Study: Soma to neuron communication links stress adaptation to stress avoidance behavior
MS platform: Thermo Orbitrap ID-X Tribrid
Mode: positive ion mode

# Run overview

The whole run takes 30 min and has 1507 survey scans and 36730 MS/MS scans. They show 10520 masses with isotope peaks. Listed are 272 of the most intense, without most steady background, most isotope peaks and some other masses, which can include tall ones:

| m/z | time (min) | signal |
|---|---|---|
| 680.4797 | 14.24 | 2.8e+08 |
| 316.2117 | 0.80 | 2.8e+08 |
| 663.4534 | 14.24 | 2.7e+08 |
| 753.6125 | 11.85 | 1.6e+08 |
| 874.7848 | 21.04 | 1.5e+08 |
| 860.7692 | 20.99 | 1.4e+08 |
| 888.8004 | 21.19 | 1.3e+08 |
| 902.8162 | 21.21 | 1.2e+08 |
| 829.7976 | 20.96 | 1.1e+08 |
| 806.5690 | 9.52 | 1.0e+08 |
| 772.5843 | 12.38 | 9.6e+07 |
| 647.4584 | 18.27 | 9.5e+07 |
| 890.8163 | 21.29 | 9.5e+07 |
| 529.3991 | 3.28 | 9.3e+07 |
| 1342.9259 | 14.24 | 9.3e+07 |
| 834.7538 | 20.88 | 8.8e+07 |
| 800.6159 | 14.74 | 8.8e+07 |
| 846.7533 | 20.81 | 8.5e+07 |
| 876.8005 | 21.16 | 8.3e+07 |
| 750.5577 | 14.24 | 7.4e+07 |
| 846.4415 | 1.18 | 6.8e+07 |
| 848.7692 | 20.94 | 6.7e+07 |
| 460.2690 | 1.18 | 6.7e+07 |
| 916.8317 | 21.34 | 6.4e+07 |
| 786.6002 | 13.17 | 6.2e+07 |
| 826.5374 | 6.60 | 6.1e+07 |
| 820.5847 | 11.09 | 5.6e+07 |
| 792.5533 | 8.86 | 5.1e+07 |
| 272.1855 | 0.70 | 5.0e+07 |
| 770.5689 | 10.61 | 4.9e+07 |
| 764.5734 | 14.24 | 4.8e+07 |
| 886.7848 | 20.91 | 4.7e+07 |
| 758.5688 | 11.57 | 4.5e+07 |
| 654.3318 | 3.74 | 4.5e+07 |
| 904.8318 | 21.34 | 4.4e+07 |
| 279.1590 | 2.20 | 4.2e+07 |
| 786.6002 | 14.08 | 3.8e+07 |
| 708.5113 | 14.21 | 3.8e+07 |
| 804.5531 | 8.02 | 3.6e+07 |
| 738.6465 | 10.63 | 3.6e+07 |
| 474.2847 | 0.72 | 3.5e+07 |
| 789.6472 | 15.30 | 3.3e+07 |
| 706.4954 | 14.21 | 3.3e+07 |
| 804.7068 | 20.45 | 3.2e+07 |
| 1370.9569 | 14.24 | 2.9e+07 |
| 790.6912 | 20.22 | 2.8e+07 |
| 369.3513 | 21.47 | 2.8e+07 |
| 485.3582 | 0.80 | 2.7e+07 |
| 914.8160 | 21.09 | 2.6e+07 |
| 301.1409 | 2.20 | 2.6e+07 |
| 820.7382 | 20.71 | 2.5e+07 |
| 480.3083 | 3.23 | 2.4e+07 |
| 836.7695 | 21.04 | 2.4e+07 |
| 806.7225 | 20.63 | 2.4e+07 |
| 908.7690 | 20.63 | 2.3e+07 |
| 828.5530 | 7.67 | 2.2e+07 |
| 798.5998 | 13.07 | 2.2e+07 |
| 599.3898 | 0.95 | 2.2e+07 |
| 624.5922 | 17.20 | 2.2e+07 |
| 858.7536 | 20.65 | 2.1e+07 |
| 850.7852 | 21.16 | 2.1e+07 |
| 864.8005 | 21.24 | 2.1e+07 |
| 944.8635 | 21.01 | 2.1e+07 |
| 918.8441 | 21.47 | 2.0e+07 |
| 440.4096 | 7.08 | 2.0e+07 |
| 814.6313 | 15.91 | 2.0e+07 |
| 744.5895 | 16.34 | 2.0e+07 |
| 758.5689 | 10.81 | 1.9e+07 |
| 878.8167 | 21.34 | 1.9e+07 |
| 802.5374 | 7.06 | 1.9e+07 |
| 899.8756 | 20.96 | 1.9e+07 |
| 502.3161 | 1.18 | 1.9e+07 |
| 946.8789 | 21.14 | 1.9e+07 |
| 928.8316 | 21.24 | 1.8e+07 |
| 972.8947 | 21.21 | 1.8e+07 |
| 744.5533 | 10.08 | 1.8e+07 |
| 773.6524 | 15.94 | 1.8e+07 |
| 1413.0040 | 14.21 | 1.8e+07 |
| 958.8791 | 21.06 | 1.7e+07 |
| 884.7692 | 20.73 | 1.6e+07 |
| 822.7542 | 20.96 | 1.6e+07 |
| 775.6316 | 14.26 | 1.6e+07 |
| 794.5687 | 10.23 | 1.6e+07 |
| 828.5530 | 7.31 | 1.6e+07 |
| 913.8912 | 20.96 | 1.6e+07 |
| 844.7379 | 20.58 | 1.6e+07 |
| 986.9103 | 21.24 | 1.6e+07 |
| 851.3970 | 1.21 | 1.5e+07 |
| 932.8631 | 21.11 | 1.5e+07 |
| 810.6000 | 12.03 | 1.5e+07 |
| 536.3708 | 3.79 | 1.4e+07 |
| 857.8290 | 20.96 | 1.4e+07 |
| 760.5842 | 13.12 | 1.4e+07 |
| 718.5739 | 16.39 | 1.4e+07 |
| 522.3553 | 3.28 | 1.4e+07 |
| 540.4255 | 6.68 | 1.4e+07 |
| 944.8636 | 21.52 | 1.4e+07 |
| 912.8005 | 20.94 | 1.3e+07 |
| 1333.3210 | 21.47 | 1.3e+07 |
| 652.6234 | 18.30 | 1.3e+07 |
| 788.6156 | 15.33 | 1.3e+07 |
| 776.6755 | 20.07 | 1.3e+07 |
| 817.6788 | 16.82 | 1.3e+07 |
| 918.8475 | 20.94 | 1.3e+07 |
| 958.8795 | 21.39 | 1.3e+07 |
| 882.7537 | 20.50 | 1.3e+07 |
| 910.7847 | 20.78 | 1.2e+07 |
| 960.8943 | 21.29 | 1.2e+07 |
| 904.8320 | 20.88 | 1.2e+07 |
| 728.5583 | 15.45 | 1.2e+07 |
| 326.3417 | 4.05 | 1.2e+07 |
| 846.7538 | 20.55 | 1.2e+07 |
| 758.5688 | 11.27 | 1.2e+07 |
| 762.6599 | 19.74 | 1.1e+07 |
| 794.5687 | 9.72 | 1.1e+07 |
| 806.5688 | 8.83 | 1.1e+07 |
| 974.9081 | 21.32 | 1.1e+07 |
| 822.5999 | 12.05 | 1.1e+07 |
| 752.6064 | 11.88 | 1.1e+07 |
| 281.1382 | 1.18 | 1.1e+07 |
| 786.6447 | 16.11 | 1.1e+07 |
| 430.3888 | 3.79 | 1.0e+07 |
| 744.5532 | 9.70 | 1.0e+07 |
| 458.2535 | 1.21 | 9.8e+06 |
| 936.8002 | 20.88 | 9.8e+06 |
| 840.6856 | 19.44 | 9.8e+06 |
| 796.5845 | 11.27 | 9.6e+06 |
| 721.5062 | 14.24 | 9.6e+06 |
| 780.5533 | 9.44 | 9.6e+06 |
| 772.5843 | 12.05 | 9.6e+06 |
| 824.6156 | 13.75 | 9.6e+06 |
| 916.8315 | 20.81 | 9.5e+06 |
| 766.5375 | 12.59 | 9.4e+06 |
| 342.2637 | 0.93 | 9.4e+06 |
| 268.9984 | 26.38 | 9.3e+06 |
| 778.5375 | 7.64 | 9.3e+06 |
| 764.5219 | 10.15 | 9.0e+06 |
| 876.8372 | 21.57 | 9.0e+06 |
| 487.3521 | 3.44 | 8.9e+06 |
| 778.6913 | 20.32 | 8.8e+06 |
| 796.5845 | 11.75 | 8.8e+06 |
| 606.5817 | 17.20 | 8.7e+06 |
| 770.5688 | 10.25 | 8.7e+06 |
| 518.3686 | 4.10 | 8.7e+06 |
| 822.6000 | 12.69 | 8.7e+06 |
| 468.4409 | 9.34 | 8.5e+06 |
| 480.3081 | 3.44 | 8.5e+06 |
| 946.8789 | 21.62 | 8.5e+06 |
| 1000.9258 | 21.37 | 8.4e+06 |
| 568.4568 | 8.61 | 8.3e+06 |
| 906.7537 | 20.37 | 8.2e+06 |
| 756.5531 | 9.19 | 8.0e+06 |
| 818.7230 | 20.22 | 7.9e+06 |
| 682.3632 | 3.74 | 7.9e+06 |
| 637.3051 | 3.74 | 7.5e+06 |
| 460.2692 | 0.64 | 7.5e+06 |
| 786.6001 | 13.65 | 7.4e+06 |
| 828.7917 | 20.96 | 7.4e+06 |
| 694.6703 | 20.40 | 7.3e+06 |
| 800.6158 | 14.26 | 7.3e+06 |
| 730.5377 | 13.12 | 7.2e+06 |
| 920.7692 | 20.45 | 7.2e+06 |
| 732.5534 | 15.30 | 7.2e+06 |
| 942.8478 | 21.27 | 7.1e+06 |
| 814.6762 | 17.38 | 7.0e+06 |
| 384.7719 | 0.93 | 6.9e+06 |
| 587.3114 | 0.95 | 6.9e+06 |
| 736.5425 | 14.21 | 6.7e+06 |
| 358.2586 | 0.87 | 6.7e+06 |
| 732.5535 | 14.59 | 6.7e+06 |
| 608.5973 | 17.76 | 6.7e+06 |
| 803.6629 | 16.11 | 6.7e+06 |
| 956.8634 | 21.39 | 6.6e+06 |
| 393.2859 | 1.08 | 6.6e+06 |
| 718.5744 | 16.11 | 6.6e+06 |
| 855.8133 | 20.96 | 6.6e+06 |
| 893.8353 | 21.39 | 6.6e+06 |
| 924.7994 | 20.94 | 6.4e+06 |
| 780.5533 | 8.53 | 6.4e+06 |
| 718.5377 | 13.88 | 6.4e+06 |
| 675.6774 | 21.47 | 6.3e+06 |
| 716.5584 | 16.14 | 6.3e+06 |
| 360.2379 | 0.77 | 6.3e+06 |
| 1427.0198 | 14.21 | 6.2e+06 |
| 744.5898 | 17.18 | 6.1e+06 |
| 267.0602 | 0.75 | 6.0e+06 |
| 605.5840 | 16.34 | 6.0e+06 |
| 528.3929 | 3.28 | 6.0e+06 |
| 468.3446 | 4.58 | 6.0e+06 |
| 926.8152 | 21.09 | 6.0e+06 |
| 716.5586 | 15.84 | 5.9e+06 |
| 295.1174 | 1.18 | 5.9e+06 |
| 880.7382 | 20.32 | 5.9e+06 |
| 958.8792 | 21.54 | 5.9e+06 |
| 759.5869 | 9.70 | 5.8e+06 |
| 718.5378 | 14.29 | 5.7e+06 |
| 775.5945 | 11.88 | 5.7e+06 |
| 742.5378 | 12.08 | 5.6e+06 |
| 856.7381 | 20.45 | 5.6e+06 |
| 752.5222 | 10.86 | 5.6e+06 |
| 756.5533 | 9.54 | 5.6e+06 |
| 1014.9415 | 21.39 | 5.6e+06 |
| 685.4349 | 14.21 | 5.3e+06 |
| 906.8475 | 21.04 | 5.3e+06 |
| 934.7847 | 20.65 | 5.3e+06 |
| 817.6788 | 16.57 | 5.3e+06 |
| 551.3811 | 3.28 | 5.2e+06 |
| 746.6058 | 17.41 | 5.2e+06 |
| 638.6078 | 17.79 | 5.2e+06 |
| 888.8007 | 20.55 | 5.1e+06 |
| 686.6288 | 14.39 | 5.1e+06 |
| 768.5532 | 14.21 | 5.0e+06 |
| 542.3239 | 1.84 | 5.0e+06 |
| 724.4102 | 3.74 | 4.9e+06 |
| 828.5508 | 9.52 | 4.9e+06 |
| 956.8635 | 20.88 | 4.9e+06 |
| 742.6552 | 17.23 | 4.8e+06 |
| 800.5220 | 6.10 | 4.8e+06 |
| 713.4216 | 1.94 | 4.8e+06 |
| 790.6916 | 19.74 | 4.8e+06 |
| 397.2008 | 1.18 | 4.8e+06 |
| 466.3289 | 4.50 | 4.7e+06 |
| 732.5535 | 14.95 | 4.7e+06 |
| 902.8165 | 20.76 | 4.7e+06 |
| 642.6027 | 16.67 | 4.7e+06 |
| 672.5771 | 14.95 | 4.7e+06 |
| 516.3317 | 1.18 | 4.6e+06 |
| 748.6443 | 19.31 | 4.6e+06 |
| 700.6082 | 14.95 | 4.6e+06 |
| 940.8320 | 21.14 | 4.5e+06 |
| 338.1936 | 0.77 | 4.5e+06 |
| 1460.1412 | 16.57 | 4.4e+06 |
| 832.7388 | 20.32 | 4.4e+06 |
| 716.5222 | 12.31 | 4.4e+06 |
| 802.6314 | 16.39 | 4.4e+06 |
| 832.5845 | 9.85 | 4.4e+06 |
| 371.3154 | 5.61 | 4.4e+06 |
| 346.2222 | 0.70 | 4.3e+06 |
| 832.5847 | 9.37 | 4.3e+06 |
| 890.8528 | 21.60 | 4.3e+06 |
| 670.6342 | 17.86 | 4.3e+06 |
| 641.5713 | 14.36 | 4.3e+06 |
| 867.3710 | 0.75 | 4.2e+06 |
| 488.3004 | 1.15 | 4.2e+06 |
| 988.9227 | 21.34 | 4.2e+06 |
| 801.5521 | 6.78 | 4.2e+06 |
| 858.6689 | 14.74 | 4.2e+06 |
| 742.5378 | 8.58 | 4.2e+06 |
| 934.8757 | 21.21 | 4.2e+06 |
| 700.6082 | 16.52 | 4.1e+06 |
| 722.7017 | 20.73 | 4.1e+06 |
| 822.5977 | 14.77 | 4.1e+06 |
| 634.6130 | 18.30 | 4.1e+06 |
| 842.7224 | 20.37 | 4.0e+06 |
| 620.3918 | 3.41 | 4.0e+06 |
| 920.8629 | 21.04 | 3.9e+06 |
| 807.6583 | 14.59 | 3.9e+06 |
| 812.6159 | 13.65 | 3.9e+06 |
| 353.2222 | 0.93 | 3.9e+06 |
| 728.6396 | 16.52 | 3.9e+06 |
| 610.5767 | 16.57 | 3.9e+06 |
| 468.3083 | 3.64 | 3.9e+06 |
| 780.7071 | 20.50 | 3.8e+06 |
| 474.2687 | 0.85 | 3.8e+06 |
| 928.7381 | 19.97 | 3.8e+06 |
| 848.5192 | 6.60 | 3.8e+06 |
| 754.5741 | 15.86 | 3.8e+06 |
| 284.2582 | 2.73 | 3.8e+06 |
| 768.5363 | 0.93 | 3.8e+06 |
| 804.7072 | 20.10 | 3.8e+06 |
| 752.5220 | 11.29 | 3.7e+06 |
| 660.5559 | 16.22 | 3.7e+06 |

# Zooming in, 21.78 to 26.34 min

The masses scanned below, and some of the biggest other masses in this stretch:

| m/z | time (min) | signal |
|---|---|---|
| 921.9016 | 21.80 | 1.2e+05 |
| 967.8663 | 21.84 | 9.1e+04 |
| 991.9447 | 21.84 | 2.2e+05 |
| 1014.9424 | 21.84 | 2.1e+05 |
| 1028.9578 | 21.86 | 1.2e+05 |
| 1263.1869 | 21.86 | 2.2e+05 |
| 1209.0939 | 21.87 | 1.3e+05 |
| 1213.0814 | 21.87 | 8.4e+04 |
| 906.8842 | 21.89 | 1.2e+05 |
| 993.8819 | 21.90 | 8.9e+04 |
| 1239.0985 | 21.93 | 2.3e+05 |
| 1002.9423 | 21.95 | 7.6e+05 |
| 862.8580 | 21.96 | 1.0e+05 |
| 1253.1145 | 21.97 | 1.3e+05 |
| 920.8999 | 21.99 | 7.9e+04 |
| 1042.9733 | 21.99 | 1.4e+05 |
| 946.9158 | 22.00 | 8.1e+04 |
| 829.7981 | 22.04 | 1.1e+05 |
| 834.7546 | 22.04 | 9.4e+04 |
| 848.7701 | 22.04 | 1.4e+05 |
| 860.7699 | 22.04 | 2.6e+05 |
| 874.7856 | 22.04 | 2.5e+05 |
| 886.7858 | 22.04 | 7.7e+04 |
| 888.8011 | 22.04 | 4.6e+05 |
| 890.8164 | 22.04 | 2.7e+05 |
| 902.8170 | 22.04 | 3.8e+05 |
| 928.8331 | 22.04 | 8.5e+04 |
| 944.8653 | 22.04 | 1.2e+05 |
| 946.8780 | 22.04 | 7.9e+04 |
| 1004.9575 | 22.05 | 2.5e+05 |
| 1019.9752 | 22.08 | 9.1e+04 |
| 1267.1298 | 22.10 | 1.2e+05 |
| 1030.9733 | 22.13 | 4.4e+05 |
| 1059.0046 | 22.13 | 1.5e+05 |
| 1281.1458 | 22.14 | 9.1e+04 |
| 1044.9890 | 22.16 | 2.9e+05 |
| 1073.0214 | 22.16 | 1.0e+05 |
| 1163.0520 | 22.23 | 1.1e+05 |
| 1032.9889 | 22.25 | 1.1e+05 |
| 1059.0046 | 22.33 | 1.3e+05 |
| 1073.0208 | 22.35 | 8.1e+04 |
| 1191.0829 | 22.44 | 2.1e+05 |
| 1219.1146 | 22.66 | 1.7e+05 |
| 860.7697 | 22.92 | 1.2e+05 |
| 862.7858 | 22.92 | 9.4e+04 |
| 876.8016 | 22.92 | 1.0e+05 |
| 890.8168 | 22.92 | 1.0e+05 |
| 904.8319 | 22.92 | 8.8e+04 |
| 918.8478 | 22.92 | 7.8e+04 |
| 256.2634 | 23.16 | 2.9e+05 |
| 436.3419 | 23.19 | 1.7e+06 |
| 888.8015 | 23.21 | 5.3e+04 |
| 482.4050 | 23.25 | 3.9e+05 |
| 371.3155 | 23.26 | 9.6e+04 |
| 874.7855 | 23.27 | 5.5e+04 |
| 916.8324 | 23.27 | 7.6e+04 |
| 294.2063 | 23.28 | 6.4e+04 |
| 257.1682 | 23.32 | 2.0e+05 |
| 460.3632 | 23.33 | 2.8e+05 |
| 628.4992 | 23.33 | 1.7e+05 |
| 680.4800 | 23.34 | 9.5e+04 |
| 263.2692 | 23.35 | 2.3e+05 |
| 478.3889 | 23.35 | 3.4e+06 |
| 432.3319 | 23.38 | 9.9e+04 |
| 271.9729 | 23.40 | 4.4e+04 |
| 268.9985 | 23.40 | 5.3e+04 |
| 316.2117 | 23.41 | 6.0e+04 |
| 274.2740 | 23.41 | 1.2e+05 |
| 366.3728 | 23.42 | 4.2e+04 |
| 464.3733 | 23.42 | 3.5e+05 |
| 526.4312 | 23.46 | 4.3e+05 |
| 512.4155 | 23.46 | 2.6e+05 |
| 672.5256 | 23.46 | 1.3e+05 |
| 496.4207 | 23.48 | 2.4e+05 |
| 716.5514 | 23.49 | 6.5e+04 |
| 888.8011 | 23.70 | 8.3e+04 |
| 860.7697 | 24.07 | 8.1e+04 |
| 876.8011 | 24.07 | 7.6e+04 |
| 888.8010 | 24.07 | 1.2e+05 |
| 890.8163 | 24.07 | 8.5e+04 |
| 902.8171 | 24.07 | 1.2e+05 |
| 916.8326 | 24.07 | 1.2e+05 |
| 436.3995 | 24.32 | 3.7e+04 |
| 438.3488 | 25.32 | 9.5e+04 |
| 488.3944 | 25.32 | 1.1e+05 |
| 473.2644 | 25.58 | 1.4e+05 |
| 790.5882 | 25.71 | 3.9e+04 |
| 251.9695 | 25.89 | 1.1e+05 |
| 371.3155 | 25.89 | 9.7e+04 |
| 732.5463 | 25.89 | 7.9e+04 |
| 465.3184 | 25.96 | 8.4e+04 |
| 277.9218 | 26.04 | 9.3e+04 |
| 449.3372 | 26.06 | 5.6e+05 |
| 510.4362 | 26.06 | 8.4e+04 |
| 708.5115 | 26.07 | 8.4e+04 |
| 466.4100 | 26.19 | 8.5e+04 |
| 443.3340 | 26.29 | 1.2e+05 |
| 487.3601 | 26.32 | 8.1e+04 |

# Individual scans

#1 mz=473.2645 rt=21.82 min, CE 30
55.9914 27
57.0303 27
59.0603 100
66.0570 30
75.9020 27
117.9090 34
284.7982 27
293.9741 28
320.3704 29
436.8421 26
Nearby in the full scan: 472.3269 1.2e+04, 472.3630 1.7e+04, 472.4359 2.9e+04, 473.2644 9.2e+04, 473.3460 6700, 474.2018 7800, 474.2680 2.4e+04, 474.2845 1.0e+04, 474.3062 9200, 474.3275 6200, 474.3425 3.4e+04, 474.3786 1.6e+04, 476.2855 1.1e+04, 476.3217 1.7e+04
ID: Low-mass fragments fit 59.0603 C2H7N2+.

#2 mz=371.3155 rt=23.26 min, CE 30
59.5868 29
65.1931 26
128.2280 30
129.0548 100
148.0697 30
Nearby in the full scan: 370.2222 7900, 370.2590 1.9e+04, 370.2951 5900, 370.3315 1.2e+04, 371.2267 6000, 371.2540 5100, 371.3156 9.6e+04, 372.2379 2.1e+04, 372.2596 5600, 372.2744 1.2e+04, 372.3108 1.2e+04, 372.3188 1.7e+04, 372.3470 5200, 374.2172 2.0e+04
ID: The ion is C22H43O4+. This scan alone may not settle the call. Much of the strong signal is not assigned to this ion.

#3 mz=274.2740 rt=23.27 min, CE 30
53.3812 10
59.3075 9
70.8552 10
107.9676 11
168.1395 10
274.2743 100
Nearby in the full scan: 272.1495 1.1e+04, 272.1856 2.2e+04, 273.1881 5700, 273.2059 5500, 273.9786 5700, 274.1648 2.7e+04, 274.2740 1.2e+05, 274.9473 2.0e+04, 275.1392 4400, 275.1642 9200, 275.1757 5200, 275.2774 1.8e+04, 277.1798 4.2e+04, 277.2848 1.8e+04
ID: The ion is C16H36NO2+. This scan alone may not settle the call.

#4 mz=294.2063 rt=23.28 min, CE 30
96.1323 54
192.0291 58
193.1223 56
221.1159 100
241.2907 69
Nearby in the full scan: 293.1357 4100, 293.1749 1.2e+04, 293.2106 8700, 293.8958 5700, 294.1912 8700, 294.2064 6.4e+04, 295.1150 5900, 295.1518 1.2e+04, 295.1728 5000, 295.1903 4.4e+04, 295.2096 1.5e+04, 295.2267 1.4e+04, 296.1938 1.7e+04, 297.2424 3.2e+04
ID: Tentative composition C17H28NO3+. Much of the strong signal is not assigned to this ion.

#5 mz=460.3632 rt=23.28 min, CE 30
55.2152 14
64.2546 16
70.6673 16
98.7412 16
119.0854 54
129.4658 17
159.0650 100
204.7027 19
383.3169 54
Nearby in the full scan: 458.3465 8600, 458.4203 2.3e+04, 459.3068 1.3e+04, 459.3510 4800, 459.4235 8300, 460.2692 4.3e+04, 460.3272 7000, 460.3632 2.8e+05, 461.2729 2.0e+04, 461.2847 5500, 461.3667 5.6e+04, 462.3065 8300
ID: Tentative composition C25H50NO6+.
Peak assignments: m/z 119.0854 C9H11+; m/z 159.0650 C7H11O4+

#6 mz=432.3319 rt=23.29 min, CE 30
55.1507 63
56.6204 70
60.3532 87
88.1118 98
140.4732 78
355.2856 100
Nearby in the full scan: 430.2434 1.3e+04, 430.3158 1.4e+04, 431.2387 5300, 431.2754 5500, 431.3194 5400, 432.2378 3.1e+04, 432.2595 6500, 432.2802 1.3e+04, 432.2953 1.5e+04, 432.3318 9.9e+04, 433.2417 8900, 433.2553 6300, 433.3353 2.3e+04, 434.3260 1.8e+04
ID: Tentative composition C23H46NO6+. This scan alone may not settle the call. Much of the strong signal is not assigned to this ion.

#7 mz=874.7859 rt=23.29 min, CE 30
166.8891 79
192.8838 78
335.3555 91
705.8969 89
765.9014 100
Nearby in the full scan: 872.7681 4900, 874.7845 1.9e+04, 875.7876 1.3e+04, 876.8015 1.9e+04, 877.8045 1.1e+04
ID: Tentative composition C55H104NO6+. This scan alone may not settle the call. Much of the strong signal is not assigned to this ion.

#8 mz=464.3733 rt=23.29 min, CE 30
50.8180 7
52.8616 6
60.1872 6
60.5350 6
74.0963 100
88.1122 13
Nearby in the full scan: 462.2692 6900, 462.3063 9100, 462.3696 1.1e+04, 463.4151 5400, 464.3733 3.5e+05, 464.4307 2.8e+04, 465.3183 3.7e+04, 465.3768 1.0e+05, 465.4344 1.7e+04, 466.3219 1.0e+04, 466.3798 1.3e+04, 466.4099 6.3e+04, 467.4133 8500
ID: Tentative composition C28H50NO4+.
Peak assignments: m/z 74.0963 C4H12N+; m/z 88.1122 C5H14N+

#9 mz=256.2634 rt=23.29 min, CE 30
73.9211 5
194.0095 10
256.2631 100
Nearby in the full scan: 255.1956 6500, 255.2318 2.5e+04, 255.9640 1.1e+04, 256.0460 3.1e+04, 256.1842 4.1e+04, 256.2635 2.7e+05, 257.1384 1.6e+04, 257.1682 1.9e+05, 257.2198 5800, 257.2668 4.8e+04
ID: Tentative composition C16H34NO+. Possibly formed in the source.

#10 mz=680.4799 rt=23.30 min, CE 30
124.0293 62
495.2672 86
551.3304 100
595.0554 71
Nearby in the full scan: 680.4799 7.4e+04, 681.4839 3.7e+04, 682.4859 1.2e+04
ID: Tentative composition C42H67NO4P+. This scan alone may not settle the call.

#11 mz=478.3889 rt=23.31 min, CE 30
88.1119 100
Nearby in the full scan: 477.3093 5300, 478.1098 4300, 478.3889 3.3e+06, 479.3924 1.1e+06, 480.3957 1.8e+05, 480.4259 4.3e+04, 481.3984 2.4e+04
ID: The ion is C29H52NO4+. Class: Steroids and steroid derivatives. This scan alone may not settle the call.
Peak assignments: m/z 88.1119 C5H14N+

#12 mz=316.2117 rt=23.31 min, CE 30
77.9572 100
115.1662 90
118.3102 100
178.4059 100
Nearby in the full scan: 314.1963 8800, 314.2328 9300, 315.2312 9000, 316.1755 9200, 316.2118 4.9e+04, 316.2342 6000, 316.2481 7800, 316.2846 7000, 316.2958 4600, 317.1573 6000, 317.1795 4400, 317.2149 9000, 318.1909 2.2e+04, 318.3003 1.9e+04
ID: Tentative composition C16H30NO5+. This scan alone may not settle the call. Much of the strong signal is not assigned to this ion.

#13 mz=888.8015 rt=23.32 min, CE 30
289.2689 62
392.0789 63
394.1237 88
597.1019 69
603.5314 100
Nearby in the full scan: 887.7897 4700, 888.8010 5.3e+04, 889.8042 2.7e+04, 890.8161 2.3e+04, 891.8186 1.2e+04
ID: The ion is C56H106NO6+. Much of the strong signal is not assigned to this ion.

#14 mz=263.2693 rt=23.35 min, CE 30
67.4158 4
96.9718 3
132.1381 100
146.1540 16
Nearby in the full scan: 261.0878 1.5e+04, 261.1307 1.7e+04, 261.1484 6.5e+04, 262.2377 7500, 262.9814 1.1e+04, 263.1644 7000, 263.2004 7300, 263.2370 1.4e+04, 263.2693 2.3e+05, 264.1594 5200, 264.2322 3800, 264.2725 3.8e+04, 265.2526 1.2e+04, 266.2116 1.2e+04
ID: Tentative composition C14H35N2O2+. This scan alone may not settle the call.
Peak assignments: m/z 132.1381 C7H18NO+; m/z 146.1540 C8H20NO+

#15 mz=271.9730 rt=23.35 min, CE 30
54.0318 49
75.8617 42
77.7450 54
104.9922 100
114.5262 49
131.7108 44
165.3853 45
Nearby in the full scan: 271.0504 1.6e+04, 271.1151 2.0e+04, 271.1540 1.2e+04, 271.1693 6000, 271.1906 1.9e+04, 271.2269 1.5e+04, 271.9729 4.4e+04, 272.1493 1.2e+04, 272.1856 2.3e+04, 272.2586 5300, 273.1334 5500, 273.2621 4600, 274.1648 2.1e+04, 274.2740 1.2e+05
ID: Likely salt cluster ion: C4H6NO7Na4+. This scan alone may not settle the call. The spectrum may be mixed.

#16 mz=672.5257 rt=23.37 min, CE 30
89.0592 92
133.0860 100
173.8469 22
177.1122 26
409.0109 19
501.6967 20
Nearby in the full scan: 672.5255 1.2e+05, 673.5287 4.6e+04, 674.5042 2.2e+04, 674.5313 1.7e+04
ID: C34H74NO11+; most likely C34H70O11 as [M+NH4]+. No structure assigned. Class: Organooxygen compounds.
Peak assignments: m/z 89.0592 C4H9O2+; m/z 133.0860 C6H13O3+; m/z 177.1122 C8H17O4+
Possible structures for C34H70O11 [M+NH4]+ (probability): CCCCCCCCCCCCCCOCCOCCOCCOCCOCCOCCOCCOCCOCCOCCO 0.28; CCCCCCCCCCCCC(C)OCCOCCOCCOCCOCCOCCOCCOCCOCCOCCO (in silico) 0.05; none of these 0.67

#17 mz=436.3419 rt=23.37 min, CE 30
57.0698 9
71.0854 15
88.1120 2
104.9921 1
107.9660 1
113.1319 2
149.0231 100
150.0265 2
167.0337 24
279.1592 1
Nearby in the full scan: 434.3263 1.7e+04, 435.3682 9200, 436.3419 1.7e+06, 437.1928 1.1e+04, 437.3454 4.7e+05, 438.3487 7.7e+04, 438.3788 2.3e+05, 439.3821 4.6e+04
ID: C26H46NO4+; most likely C26H42O4 as [M+NH4]+. No structure assigned. Class: Benzene and substituted derivatives.
Peak assignments: m/z 57.0698 C4H9+; m/z 71.0854 C5H11+; m/z 149.0231 C8H5O3+; m/z 167.0337 C8H7O4+
Possible structures for C26H42O4 [M+NH4]+ (probability): Dinonyl phthalate, CCCCCCCCCOC(=O)c1ccccc1C(=O)OCCCCCCCCC 0.11; Octyl decyl phthalate, CCCCCCCCCCOC(=O)c1ccccc1C(=O)OCCCCCCCC 0.05; 1-O-heptyl 2-O-undecyl benzene-1,2-dicarboxylate, CCCCCCCCCCCOC(=O)c1ccccc1C(=O)OCCCCCCC 0.04; bis(2-ethylheptyl) benzene-1,2-dicarboxylate, CCCCCC(CC)COC(=O)c1ccccc1C(=O)OCC(CC)CCCCC 0.03; none of these 0.77

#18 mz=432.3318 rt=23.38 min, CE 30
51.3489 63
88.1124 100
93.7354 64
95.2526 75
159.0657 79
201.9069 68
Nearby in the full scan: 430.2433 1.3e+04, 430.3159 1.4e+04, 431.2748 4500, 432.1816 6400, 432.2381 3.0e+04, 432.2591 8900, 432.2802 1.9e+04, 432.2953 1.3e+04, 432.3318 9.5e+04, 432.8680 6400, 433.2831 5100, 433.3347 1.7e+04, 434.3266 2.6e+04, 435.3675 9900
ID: Tentative composition C23H46NO6+. This scan alone may not settle the call. Much of the strong signal is not assigned to this ion.

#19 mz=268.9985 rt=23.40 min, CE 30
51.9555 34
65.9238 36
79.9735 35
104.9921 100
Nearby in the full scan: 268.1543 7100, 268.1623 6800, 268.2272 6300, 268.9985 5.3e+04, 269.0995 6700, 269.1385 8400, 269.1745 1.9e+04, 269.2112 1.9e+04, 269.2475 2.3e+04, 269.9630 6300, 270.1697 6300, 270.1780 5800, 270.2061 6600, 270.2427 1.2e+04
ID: Likely inorganic or metal-containing ion. The spectrum may be mixed.

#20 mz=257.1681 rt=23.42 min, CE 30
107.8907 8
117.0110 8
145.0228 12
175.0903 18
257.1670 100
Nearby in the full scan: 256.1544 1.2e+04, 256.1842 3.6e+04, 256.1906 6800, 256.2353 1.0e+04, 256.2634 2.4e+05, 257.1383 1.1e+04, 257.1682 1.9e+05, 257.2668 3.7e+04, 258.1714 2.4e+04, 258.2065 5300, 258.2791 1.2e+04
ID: Tentative composition C13H25N2OS+. This scan alone may not settle the call.
Peak assignments: m/z 117.0110 C3H5N2OS+; m/z 175.0903 C7H15N2OS+ (C6H10 lost); m/z 257.1670 precursor

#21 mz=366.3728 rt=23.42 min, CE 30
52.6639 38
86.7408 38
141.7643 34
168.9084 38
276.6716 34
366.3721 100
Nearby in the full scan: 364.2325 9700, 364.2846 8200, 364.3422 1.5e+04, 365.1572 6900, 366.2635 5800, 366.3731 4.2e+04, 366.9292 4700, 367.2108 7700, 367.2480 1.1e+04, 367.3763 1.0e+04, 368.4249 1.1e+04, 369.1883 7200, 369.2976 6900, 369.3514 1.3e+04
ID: Tentative composition C24H48NO+. This scan alone may not settle the call. Much of the strong signal is not assigned to this ion.

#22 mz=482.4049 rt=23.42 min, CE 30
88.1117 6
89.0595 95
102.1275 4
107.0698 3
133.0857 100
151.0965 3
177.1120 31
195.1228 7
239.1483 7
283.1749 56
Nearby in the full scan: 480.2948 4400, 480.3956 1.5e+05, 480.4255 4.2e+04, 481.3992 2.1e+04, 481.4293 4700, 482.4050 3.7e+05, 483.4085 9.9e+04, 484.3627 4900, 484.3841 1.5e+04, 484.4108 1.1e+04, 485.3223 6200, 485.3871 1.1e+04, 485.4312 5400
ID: C25H56NO7+; most likely C25H52O7 as [M+NH4]+. No structure assigned. Class: Organooxygen compounds.
Peak assignments: m/z 195.1228 C8H19O5+; m/z 239.1483 C10H23O6+; m/z 283.1749 C12H27O7+
Possible structures for C25H52O7 [M+NH4]+ (probability): CCCCCCCCCCCCCOCCOCCOCCOCCOCCOCCO 0.27; CCCCCCCCCCCC(C)OCCOCCOCCOCCOCCOCCO (in silico) 0.08; none of these 0.65

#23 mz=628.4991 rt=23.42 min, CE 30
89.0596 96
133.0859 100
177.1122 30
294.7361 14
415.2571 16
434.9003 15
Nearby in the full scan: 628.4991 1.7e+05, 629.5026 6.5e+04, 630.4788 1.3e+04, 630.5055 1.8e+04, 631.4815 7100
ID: Tentatively CCCCCCCCCCCCCCOCCOCCOCCOCCOCCOCCOCCOCCOCCO or a related isomer (C32H66O10, [M+NH4]+). Class: Organooxygen compounds.
Peak assignments: m/z 89.0596 C4H9O2+; m/z 133.0859 C6H13O3+; m/z 177.1122 C8H17O4+

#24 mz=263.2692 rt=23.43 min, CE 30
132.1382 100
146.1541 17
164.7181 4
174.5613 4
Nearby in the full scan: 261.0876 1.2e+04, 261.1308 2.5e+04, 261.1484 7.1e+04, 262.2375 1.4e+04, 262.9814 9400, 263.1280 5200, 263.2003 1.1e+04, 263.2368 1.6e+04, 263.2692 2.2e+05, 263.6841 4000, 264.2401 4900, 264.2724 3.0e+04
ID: Tentative composition C14H35N2O2+. This scan alone may not settle the call.
Peak assignments: m/z 132.1382 C7H18NO+; m/z 146.1541 C8H20NO+

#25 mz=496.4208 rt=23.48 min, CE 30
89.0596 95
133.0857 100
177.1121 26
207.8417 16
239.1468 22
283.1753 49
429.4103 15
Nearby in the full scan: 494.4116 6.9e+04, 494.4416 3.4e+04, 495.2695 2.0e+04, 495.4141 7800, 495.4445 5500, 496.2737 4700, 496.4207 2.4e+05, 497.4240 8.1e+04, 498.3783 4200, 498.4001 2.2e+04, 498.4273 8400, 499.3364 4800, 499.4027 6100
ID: C26H58NO7+; most likely C26H54O7 as [M+NH4]+. No structure assigned. Class: Organooxygen compounds.
Peak assignments: m/z 283.1753 C12H27O7+

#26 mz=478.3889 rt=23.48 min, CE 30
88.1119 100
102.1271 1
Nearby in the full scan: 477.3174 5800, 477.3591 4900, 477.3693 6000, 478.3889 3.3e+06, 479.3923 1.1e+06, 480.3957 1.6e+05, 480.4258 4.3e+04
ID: The ion is C29H52NO4+.
Peak assignments: m/z 88.1119 C5H14N+

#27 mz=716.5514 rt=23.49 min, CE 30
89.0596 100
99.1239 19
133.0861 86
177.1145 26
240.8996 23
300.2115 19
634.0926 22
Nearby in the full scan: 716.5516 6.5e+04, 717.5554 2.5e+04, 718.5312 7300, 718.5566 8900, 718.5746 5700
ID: The ion is C36H78NO12+. Class: Organooxygen compounds.
Peak assignments: m/z 89.0596 C4H9O2+; m/z 133.0861 C6H13O3+; m/z 177.1145 C11H15NO+•

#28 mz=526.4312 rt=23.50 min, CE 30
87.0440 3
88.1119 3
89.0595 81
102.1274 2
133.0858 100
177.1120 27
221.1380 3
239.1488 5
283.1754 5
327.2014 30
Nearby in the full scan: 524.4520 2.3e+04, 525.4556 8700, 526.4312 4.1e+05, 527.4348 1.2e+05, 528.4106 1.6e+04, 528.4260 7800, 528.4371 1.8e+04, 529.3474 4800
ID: C27H60NO8+; most likely C27H56O8 as [M+NH4]+. No structure assigned. Class: Organooxygen compounds.
Peak assignments: m/z 239.1488 C10H23O6+; m/z 283.1754 C12H27O7+; m/z 327.2014 C14H31O8+
Possible structures for C27H56O8 [M+NH4]+ (probability): CCCCCCCCCCCCCOCCOCCOCCOCCOCCOCCOCCO 0.19; CCCCCCCCCCCC(C)OCCOCCOCCOCCOCCOCCOCCO (in silico) 0.10; none of these 0.71

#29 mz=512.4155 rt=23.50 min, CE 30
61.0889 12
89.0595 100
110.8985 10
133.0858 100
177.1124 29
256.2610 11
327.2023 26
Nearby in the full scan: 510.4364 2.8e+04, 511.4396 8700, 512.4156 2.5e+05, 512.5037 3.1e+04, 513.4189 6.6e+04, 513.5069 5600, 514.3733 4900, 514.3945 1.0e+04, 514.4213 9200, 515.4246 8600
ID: C26H58NO8+; most likely C26H54O8 as [M+NH4]+. No structure assigned. Class: Organooxygen compounds.
Peak assignments: m/z 89.0595 C4H9O2+; m/z 133.0858 C6H13O3+; m/z 177.1124 C8H17O4+

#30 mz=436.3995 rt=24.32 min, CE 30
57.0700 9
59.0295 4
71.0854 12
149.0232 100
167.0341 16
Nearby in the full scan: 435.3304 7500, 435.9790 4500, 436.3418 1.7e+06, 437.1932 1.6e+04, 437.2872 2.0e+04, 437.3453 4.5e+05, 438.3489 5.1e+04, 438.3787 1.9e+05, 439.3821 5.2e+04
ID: Tentative composition C24H54NO5+. This spectrum alone may not be enough to confirm it. The spectrum may be mixed.

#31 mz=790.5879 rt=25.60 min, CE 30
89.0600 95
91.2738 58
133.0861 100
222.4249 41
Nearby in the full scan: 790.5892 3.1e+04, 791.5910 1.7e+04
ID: Tentative composition C39H84NO14+.
Peak assignments: m/z 89.0600 C4H9O2+; m/z 133.0861 C6H13O3+
Possible structures for C39H80O14 [M+NH4]+ (probability): CCCCCCCCCCCCCOCCOCCOCCOCCOCCOCCOCCOCCOCCOCCOCCOCCOCCO 0.16; CC(C)CCCCCCCCCCOCCOCCOCCOCCOCCOCCOCCOCCOCCOCCOCCOCCOCCO 0.03; none of these 0.81

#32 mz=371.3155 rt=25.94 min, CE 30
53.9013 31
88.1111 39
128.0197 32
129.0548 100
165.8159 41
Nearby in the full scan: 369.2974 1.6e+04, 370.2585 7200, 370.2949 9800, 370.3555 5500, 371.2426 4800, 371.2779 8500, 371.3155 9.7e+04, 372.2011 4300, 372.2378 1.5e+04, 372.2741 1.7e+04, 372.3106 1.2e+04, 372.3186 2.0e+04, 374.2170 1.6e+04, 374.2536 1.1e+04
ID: Tentative composition C22H43O4+. This scan alone may not settle the call. Much of the strong signal is not assigned to this ion.

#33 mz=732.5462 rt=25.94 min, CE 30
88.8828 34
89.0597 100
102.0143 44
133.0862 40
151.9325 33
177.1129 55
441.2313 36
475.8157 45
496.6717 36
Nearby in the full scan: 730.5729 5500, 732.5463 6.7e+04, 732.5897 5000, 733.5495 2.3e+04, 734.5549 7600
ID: C36H78NO13+; most likely C36H74O13 as [M+NH4]+. No structure assigned. Much of the strong signal is not assigned to this ion.

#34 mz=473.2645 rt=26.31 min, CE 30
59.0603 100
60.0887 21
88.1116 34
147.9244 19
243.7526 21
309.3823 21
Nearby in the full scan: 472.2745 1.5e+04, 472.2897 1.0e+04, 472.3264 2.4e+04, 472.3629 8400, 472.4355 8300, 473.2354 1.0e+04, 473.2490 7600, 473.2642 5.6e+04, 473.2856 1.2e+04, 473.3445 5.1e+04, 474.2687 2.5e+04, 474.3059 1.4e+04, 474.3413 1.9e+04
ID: Tentative formulas, best first: C26H37N2O6+, score 0.25. Low-mass fragments fit 88.1116 C5H14N+, 59.0603 C2H7N2+. The spectrum may be mixed.

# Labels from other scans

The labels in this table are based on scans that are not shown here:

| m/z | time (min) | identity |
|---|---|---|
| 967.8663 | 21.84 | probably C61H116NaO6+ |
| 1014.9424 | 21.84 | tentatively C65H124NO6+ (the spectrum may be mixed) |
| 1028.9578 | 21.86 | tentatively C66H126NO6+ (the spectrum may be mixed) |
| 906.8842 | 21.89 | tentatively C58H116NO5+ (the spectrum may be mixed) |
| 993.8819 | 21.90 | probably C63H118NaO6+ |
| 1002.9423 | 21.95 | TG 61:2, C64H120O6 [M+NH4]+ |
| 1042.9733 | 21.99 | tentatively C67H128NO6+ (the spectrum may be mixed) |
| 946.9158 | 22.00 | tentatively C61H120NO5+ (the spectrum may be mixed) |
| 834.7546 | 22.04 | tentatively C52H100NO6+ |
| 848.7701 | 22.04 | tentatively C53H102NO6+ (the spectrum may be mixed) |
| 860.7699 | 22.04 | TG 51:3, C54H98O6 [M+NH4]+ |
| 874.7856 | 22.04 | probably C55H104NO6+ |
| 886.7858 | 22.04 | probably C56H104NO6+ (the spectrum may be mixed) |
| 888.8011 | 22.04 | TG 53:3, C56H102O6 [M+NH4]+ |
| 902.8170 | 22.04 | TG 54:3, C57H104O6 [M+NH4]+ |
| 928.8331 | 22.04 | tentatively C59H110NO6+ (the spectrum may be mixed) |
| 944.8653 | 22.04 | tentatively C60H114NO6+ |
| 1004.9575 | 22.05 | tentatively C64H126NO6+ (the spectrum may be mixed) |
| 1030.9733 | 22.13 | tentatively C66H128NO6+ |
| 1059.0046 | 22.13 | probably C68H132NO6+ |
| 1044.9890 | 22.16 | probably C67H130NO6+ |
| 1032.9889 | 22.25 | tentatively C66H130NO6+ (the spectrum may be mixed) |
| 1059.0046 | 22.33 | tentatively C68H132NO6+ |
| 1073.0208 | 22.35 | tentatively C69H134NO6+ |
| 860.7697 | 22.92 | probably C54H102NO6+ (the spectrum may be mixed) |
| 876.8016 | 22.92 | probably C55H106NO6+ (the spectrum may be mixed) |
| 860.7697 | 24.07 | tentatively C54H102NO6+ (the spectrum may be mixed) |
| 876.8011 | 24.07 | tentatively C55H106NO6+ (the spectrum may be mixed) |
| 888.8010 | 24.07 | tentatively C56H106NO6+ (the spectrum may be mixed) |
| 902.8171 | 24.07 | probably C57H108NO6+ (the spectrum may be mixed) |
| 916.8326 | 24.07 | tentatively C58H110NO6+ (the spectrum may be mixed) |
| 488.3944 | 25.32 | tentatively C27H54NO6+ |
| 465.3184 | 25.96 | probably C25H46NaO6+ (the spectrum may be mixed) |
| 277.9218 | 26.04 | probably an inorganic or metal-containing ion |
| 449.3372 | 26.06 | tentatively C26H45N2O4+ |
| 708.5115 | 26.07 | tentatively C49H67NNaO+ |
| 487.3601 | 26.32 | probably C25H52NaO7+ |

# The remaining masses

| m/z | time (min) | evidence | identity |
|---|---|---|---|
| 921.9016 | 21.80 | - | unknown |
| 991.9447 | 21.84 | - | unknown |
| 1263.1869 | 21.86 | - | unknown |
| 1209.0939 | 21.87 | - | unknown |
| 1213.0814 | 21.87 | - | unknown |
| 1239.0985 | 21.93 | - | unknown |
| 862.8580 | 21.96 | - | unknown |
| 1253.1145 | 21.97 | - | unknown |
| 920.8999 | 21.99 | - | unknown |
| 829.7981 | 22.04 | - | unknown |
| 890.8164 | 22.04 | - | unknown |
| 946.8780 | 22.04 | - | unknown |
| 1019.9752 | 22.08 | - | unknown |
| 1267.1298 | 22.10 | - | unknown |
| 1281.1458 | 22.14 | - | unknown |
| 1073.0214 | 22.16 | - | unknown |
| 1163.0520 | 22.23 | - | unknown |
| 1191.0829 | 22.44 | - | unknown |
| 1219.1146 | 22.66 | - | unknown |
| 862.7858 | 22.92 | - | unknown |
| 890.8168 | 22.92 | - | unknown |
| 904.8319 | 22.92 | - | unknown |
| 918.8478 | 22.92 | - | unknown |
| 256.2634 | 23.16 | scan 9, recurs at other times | tentatively C16H34NO+ (perhaps background, or a peak's tail) |
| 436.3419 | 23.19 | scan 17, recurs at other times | probably C26H42O4 [M+NH4]+ (perhaps background, or a peak's tail) |
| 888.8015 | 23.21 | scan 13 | probably C56H106NO6+ (the spectrum may be mixed) |
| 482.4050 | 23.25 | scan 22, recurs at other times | probably C25H52O7 [M+NH4]+ (perhaps background, or a peak's tail) |
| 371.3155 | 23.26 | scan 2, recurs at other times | probably C22H43O4+ (the spectrum may be mixed) (perhaps background, or a peak's tail) |
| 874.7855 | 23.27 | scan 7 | tentatively C55H104NO6+ (the spectrum may be mixed) |
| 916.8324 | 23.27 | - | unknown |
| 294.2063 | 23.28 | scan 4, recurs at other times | tentatively C17H28NO3+ (the spectrum may be mixed) (perhaps background, or a peak's tail) |
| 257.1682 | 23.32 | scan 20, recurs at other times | tentatively C13H25N2OS+ (perhaps background, or a peak's tail) |
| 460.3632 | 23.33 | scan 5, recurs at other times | tentatively C25H50NO6+ (perhaps background, or a peak's tail) |
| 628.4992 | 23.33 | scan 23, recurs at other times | tentatively CCCCCCCCCCCCCCOCCOCCOCCOCCOCCOCCOCCOCCOCCO or an isomer, C32H66O10 [M+NH4]+, usually a lab contaminant (perhaps background, or a peak's tail) |
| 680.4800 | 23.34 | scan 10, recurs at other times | tentatively C42H67NO4P+ (perhaps background, or a peak's tail) |
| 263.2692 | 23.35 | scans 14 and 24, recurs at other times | tentatively C14H35N2O2+ (perhaps background, or a peak's tail) |
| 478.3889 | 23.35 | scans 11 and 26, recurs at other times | probably C29H52NO4+ (perhaps background, or a peak's tail) |
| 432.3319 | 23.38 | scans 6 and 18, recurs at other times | tentatively C23H46NO6+ (the spectrum may be mixed) (perhaps background, or a peak's tail) |
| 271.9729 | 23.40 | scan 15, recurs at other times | probably a salt cluster ion (perhaps background, or a peak's tail) |
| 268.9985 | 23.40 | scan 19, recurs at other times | probably an inorganic or metal-containing ion (perhaps background, or a peak's tail) |
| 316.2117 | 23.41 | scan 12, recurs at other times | tentatively C16H30NO5+ (the spectrum may be mixed) (perhaps background, or a peak's tail) |
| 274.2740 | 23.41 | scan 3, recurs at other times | probably C16H36NO2+ (perhaps background, or a peak's tail) |
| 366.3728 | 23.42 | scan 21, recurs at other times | tentatively C24H48NO+ (the spectrum may be mixed) (perhaps background, or a peak's tail) |
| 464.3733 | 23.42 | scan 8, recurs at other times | tentatively C28H50NO4+ (perhaps background, or a peak's tail) |
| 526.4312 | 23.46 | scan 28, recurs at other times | probably C27H56O8 [M+NH4]+ (perhaps background, or a peak's tail) |
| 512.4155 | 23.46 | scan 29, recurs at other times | probably C26H54O8 [M+NH4]+ (perhaps background, or a peak's tail) |
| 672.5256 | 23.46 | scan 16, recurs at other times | probably C34H70O11 [M+NH4]+ (perhaps background, or a peak's tail) |
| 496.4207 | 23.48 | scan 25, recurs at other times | probably C26H54O7 [M+NH4]+ (perhaps background, or a peak's tail) |
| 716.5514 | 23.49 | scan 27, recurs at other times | C36H78NO12+ (perhaps background, or a peak's tail) |
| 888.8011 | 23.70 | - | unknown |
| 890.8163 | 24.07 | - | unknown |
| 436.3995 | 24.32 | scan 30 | tentatively C24H54NO5+ (the spectrum may be mixed) |
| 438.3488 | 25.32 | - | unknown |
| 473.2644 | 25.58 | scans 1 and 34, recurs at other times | unknown (perhaps background, or a peak's tail) |
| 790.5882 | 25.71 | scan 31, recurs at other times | tentatively C39H84NO14+ (perhaps background, or a peak's tail) |
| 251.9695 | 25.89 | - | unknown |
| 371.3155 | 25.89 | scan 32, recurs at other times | tentatively C22H43O4+ (the spectrum may be mixed) (perhaps background, or a peak's tail) |
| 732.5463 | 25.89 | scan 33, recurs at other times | probably C36H74O13 [M+NH4]+ (the spectrum may be mixed) (perhaps background, or a peak's tail) |
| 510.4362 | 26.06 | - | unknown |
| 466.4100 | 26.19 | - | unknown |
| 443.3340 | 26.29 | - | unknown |